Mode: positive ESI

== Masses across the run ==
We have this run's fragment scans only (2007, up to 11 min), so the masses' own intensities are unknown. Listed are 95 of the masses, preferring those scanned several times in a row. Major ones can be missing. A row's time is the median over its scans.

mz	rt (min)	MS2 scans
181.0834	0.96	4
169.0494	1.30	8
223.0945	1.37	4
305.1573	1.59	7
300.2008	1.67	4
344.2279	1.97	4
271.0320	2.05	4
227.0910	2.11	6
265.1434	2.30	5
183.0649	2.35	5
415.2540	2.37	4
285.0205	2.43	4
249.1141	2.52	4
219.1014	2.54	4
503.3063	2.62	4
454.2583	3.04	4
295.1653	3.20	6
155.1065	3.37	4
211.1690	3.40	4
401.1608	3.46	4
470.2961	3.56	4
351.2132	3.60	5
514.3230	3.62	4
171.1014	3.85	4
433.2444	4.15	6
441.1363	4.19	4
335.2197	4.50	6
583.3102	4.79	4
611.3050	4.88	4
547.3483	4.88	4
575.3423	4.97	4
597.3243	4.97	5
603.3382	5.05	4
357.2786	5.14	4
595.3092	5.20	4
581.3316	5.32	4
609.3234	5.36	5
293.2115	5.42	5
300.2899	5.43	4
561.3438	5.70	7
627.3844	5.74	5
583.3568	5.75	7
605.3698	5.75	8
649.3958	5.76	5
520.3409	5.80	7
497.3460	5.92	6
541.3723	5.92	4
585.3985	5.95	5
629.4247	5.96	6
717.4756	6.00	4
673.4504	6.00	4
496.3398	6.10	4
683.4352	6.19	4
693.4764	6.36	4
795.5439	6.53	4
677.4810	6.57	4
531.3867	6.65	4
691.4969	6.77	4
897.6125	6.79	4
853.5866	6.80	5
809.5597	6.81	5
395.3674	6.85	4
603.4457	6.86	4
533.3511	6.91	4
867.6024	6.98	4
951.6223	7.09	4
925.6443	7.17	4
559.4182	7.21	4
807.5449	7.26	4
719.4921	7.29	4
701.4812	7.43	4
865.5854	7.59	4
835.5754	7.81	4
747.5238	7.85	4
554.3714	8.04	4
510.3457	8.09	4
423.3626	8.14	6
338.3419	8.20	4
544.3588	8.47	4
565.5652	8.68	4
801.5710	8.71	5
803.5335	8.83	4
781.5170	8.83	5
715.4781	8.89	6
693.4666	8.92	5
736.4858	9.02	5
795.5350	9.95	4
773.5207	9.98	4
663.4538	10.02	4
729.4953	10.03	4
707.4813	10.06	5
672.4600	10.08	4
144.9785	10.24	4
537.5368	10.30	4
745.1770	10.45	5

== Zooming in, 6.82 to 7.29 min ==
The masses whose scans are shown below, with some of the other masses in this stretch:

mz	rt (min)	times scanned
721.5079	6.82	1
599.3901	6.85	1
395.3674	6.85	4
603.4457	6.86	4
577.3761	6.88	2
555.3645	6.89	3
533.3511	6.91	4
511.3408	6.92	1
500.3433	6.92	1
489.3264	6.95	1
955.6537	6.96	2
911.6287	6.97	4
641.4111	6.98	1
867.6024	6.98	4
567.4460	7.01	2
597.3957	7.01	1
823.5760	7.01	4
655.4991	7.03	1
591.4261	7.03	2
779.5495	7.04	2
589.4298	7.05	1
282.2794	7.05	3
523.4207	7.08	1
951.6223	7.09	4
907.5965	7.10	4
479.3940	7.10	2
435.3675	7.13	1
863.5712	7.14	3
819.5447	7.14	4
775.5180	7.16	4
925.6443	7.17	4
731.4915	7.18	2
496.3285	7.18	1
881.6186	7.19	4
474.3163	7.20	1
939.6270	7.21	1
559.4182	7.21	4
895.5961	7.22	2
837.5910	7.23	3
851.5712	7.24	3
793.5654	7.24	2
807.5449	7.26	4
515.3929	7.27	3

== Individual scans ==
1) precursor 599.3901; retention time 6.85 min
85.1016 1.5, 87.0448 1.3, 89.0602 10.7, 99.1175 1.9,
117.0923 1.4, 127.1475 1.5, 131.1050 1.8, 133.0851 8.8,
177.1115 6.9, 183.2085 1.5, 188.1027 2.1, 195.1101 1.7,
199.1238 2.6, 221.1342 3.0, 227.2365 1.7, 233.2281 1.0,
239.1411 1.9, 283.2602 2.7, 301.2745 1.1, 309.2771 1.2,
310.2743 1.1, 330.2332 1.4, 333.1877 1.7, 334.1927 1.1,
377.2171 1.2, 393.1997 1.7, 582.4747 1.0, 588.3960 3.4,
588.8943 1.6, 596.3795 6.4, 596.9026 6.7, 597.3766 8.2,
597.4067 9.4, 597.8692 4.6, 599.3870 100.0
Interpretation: Best ion formula, uncertain: C34H56NaO7+. This ion alone may not settle the call.

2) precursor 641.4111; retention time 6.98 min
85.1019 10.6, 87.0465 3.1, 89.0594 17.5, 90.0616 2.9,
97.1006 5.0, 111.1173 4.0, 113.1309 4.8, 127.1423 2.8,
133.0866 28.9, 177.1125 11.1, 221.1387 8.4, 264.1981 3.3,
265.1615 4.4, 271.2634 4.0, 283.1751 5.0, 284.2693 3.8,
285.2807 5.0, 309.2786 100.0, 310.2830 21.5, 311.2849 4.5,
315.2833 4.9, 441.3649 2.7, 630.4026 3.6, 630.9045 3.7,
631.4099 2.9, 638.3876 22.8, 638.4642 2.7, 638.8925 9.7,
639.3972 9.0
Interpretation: Small ions: 97.1006 C7H13+, 89.0594 C4H9O2+. Possible markers: 89.0594 (polyethylene glycol unit).

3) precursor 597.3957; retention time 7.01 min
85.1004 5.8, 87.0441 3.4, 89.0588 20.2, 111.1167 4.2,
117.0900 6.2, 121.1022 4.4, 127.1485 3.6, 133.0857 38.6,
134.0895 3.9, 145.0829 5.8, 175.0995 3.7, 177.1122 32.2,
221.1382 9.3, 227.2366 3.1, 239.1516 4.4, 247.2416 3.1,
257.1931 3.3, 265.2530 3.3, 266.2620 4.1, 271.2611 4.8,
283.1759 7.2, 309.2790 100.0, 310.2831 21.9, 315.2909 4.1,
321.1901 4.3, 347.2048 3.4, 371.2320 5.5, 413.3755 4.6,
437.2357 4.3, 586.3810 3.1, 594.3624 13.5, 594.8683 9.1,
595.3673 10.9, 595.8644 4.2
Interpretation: Small ions: 133.0857 C6H13O3+, 89.0588 C4H9O2+, 85.1004 C6H13+. Possible markers: 133.0857 (polyethylene glycol unit), 89.0588 (polyethylene glycol unit).

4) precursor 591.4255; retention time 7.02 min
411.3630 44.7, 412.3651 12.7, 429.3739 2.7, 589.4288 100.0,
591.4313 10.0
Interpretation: Likely formula C35H58O7 ([M+H]+, ion C35H59O7+). Much of the strong signal is not assigned to this ion.

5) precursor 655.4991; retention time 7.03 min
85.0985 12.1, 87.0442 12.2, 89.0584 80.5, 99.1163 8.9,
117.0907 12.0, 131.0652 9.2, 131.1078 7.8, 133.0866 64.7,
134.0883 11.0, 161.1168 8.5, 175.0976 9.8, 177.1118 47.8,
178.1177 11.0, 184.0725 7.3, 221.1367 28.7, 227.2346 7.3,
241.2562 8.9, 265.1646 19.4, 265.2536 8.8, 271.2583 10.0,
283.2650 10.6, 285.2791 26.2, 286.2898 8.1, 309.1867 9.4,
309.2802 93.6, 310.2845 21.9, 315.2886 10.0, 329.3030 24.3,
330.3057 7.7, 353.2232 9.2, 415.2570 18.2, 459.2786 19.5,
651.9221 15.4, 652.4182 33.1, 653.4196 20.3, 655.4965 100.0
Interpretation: Best ion formula, uncertain: C34H71O11+. This scan alone may not settle the call.

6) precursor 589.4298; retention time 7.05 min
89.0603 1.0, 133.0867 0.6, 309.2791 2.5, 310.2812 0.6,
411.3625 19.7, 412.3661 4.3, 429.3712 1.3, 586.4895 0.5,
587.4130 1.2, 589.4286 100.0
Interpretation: Best ion formula, uncertain: C30H62NaO9+. This ion alone may not settle the call.

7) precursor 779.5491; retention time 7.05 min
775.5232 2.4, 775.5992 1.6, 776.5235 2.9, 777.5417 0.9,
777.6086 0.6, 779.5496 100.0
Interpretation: Best ion formula, uncertain: C39H80NaO13+. This ion alone may not settle the call.

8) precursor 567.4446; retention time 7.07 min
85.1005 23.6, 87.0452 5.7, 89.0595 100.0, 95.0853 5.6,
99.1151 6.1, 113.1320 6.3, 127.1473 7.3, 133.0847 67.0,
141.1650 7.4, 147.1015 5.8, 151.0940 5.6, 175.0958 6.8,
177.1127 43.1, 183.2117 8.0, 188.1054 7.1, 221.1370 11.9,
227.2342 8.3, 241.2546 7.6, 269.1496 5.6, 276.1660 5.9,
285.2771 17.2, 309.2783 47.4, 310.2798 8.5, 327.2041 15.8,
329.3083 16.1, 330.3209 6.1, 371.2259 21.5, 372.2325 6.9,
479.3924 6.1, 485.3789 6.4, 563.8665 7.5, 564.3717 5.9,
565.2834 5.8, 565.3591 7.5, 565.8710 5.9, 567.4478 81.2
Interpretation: Likely formula C30H62O9 ([M+H]+, ion C30H63O9+). This scan alone may not settle the call. Estimated probability 0.77.
Fragment ions: 85.1005 C6H13+ | 89.0595 C4H9O2+ | 95.0853 C7H11+ | 113.1320 C8H17+ | 127.1473 C9H19+ | 133.0847 C6H13O3+ | 147.1015 C7H15O3+ | 175.0958 C8H15O4+ | 221.1370 C10H21O5+ | 285.2771 C18H37O2+ | 309.2783 C20H37O2+ | 371.2259 C16H35O9+ | 479.3924 C26H55O7+ loss of C4H8O2 | 567.4478 precursor
Chance of each structure for C30H62O9 [M+H]+: CCCCCCCCCCCCCCOCCOCCOCCOCCOCCOCCOCCOCCO: 0.32 | none of these: 0.68

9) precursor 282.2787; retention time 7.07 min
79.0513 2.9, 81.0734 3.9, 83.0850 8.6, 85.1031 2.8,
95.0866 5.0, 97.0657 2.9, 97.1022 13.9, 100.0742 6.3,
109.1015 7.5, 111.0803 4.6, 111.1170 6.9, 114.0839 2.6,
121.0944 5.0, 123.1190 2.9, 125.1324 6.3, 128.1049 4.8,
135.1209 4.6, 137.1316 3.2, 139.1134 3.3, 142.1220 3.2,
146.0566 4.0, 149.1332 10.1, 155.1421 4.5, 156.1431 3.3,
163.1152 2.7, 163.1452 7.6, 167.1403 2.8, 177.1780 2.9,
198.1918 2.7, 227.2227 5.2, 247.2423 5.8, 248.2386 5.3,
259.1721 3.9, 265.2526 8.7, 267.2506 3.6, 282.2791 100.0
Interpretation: Ion formula C18H36NO+; adduct and structure open.

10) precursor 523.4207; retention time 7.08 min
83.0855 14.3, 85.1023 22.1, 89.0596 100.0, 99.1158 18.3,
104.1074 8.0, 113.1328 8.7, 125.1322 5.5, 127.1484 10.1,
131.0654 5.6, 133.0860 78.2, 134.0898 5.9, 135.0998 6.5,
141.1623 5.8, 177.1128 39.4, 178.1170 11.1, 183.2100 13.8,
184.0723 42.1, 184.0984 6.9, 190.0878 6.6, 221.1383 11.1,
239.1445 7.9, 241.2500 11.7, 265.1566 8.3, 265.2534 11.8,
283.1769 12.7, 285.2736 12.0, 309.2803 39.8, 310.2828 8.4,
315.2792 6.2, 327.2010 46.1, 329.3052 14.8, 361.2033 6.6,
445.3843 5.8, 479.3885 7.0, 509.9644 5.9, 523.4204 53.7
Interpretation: Small ions: 133.0860 C6H13O3+, 127.1484 C9H19+, 125.1322 C9H17+, 113.1328 C8H17+, 104.1074 C5H14NO+, 89.0596 C4H9O2+, 83.0855 C6H11+. Possible markers: 133.0860 (polyethylene glycol unit), 89.0596 (polyethylene glycol unit). Ranked ion formulas (unconfirmed): C28H59O8+, score 0.43.

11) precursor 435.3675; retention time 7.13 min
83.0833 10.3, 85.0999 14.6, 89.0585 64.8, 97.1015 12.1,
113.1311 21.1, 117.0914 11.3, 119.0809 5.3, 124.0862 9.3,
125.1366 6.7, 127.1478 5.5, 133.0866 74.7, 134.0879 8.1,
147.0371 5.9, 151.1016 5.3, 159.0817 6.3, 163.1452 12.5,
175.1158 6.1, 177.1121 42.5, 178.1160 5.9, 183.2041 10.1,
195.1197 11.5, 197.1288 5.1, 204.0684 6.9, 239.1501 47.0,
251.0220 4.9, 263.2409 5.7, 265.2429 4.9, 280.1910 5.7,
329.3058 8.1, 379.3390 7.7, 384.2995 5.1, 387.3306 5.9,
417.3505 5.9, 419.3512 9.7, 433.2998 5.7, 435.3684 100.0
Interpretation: Ion formula C24H51O6+; adduct and structure open. This scan alone may not settle the call.

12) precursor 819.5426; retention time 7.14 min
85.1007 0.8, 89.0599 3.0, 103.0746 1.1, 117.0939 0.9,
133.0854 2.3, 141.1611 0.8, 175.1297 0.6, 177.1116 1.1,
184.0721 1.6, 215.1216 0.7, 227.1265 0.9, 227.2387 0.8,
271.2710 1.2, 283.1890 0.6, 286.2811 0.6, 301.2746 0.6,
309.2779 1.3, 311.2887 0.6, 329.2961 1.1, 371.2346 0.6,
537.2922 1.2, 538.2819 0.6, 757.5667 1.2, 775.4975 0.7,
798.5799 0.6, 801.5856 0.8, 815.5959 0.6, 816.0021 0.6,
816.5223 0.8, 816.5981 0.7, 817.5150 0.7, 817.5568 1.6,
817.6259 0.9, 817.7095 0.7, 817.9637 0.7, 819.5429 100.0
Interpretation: Small ions: 133.0854 C6H13O3+, 89.0599 C4H9O2+, 85.1007 C6H13+. Possible markers: 133.0854 (polyethylene glycol unit), 89.0599 (polyethylene glycol unit).

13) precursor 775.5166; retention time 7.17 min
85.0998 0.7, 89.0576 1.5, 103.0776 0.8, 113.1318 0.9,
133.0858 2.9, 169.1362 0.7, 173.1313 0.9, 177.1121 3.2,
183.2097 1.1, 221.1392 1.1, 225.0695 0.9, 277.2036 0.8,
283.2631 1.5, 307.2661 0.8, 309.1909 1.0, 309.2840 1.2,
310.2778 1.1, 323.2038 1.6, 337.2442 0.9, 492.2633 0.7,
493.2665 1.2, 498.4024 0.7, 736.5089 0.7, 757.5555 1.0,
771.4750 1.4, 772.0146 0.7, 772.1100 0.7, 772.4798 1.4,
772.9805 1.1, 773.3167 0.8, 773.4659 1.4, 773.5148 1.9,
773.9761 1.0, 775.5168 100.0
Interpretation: Small ions: 173.1313 C13H17+, 133.0858 C6H13O3+, 113.1318 C8H17+. Possible markers: 133.0858 (polyethylene glycol unit).

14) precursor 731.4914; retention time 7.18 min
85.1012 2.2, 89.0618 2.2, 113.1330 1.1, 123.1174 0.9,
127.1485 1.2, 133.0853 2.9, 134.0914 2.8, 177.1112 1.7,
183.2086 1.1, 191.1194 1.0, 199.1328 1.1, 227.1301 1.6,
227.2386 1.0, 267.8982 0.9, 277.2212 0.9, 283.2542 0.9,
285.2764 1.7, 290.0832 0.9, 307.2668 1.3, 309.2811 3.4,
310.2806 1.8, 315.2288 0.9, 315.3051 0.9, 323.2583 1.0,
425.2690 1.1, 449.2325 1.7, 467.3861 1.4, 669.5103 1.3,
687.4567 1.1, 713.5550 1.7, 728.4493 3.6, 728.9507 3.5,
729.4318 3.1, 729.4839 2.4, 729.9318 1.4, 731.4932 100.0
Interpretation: Small ions: 127.1485 C9H19+, 85.1012 C6H13+.

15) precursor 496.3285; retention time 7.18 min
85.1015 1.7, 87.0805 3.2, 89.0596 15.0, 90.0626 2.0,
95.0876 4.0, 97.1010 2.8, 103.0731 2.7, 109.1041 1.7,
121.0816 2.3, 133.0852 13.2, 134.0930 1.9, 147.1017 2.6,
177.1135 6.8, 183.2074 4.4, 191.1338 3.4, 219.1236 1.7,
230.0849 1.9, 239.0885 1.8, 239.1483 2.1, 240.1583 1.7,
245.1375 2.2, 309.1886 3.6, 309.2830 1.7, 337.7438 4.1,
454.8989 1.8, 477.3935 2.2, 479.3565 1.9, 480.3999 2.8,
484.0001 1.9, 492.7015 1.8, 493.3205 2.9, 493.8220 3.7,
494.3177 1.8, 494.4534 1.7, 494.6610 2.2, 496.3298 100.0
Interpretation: Small ions: 147.1017 C7H15O3+, 97.1010 C7H13+, 89.0596 C4H9O2+, 87.0805 C5H11O+, 85.1015 C6H13+. Possible markers: 89.0596 (polyethylene glycol unit). Ranked ion formulas (unconfirmed): C27H46NO7+, score 0.11.

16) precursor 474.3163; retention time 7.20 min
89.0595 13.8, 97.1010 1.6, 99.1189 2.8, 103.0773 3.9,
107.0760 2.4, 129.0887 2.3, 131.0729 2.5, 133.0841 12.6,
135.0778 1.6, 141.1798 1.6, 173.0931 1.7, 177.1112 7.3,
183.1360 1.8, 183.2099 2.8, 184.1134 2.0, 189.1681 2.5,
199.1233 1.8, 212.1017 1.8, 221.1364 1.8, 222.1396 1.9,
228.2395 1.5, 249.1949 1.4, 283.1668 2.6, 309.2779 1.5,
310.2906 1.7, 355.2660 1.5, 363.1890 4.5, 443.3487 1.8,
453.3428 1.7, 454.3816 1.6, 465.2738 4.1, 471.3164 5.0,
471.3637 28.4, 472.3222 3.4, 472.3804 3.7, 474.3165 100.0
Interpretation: Small ions: 97.1010 C7H13+, 89.0595 C4H9O2+. Possible markers: 89.0595 (polyethylene glycol unit).

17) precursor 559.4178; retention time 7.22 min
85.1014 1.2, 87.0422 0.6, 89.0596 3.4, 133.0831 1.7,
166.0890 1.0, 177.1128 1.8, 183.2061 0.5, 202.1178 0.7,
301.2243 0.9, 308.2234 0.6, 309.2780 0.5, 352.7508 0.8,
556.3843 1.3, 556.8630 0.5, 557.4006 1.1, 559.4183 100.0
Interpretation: Best ion formula, uncertain: C29H60NaO8+. This scan alone may not settle the call.

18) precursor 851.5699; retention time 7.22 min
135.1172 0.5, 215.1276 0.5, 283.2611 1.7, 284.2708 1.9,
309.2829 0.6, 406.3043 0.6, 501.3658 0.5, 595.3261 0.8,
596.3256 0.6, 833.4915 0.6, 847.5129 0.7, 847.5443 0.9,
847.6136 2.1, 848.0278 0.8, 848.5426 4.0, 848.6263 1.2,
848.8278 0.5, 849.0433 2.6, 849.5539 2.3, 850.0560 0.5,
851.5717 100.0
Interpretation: Best ion formula, uncertain: C42H84NaO15+. This ion alone may not settle the call.

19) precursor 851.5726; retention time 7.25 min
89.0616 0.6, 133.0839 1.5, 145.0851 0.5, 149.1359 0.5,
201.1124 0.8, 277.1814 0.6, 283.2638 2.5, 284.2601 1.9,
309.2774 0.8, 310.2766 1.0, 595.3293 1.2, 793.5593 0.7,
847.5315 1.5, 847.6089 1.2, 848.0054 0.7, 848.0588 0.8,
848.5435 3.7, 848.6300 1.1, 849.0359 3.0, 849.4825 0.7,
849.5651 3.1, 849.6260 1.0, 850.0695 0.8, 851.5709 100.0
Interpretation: Best ion formula, uncertain: C42H84NaO15+. This ion alone may not settle the call.

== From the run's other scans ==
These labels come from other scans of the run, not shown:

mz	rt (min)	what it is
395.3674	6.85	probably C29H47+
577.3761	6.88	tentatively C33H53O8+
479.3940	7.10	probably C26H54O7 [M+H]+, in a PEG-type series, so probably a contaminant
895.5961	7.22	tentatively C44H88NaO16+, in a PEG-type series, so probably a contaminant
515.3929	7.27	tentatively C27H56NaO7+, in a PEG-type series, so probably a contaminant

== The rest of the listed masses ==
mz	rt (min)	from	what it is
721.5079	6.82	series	probably a PEG-type polymer or detergent, in a series with steps of C2H4O
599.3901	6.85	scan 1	tentatively C34H56NaO7+
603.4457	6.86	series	probably a PEG-type polymer or detergent, in a series with steps of C2H4O
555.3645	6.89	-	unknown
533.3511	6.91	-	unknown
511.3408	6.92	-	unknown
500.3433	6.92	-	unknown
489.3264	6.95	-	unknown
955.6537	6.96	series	probably a PEG-type polymer or detergent, in a series with steps of C2H4O
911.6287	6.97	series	probably a PEG-type polymer or detergent, in a series with steps of C2H4O
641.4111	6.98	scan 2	unknown
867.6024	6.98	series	probably a PEG-type polymer or detergent, in a series with steps of C2H4O
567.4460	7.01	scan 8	probably C30H62O9 [M+H]+, in a PEG-type series, so probably a contaminant
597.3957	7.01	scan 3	unknown
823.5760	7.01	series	probably a PEG-type polymer or detergent, in a series with steps of C2H4O
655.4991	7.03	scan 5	tentatively C34H71O11+, in a PEG-type series, so probably a contaminant
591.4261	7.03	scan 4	probably C35H58O7 [M+H]+ (the spectrum may be mixed)
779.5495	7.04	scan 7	tentatively C39H80NaO13+, in a PEG-type series, so probably a contaminant
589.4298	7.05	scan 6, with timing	probably [M+Na]+ of the molecule that gives 567.4460 (C30H62O9), in a PEG-type series, so probably a contaminant
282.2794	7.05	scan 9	probably C18H36NO+
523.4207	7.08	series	probably a PEG-type polymer or detergent, in a series with steps of C2H4O
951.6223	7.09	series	probably a PEG-type polymer or detergent, in a series with steps of C2H4O
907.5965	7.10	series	probably a PEG-type polymer or detergent, in a series with steps of C2H4O
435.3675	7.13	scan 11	probably C24H51O6+, in a PEG-type series, so probably a contaminant
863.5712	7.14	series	probably a PEG-type polymer or detergent, in a series with steps of C2H4O
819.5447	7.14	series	probably a PEG-type polymer or detergent, in a series with steps of C2H4O
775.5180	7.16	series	probably a PEG-type polymer or detergent, in a series with steps of C2H4O
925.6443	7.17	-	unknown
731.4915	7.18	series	probably a PEG-type polymer or detergent, in a series with steps of C2H4O
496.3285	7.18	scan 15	unknown
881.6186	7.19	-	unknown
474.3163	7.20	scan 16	unknown
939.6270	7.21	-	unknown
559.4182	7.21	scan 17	tentatively C29H60NaO8+, in a PEG-type series, so probably a contaminant
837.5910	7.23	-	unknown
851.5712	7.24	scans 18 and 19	tentatively C42H84NaO15+, in a PEG-type series, so probably a contaminant
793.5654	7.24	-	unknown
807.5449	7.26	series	probably a PEG-type polymer or detergent, in a series with steps of C2H4O

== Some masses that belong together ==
- At 7.01 min, 2 masses probably come from one molecule, C30H62O9, in a PEG-type series, so probably a contaminant: 567.4460 [M+H]+ and 589.4298 [M+Na]+.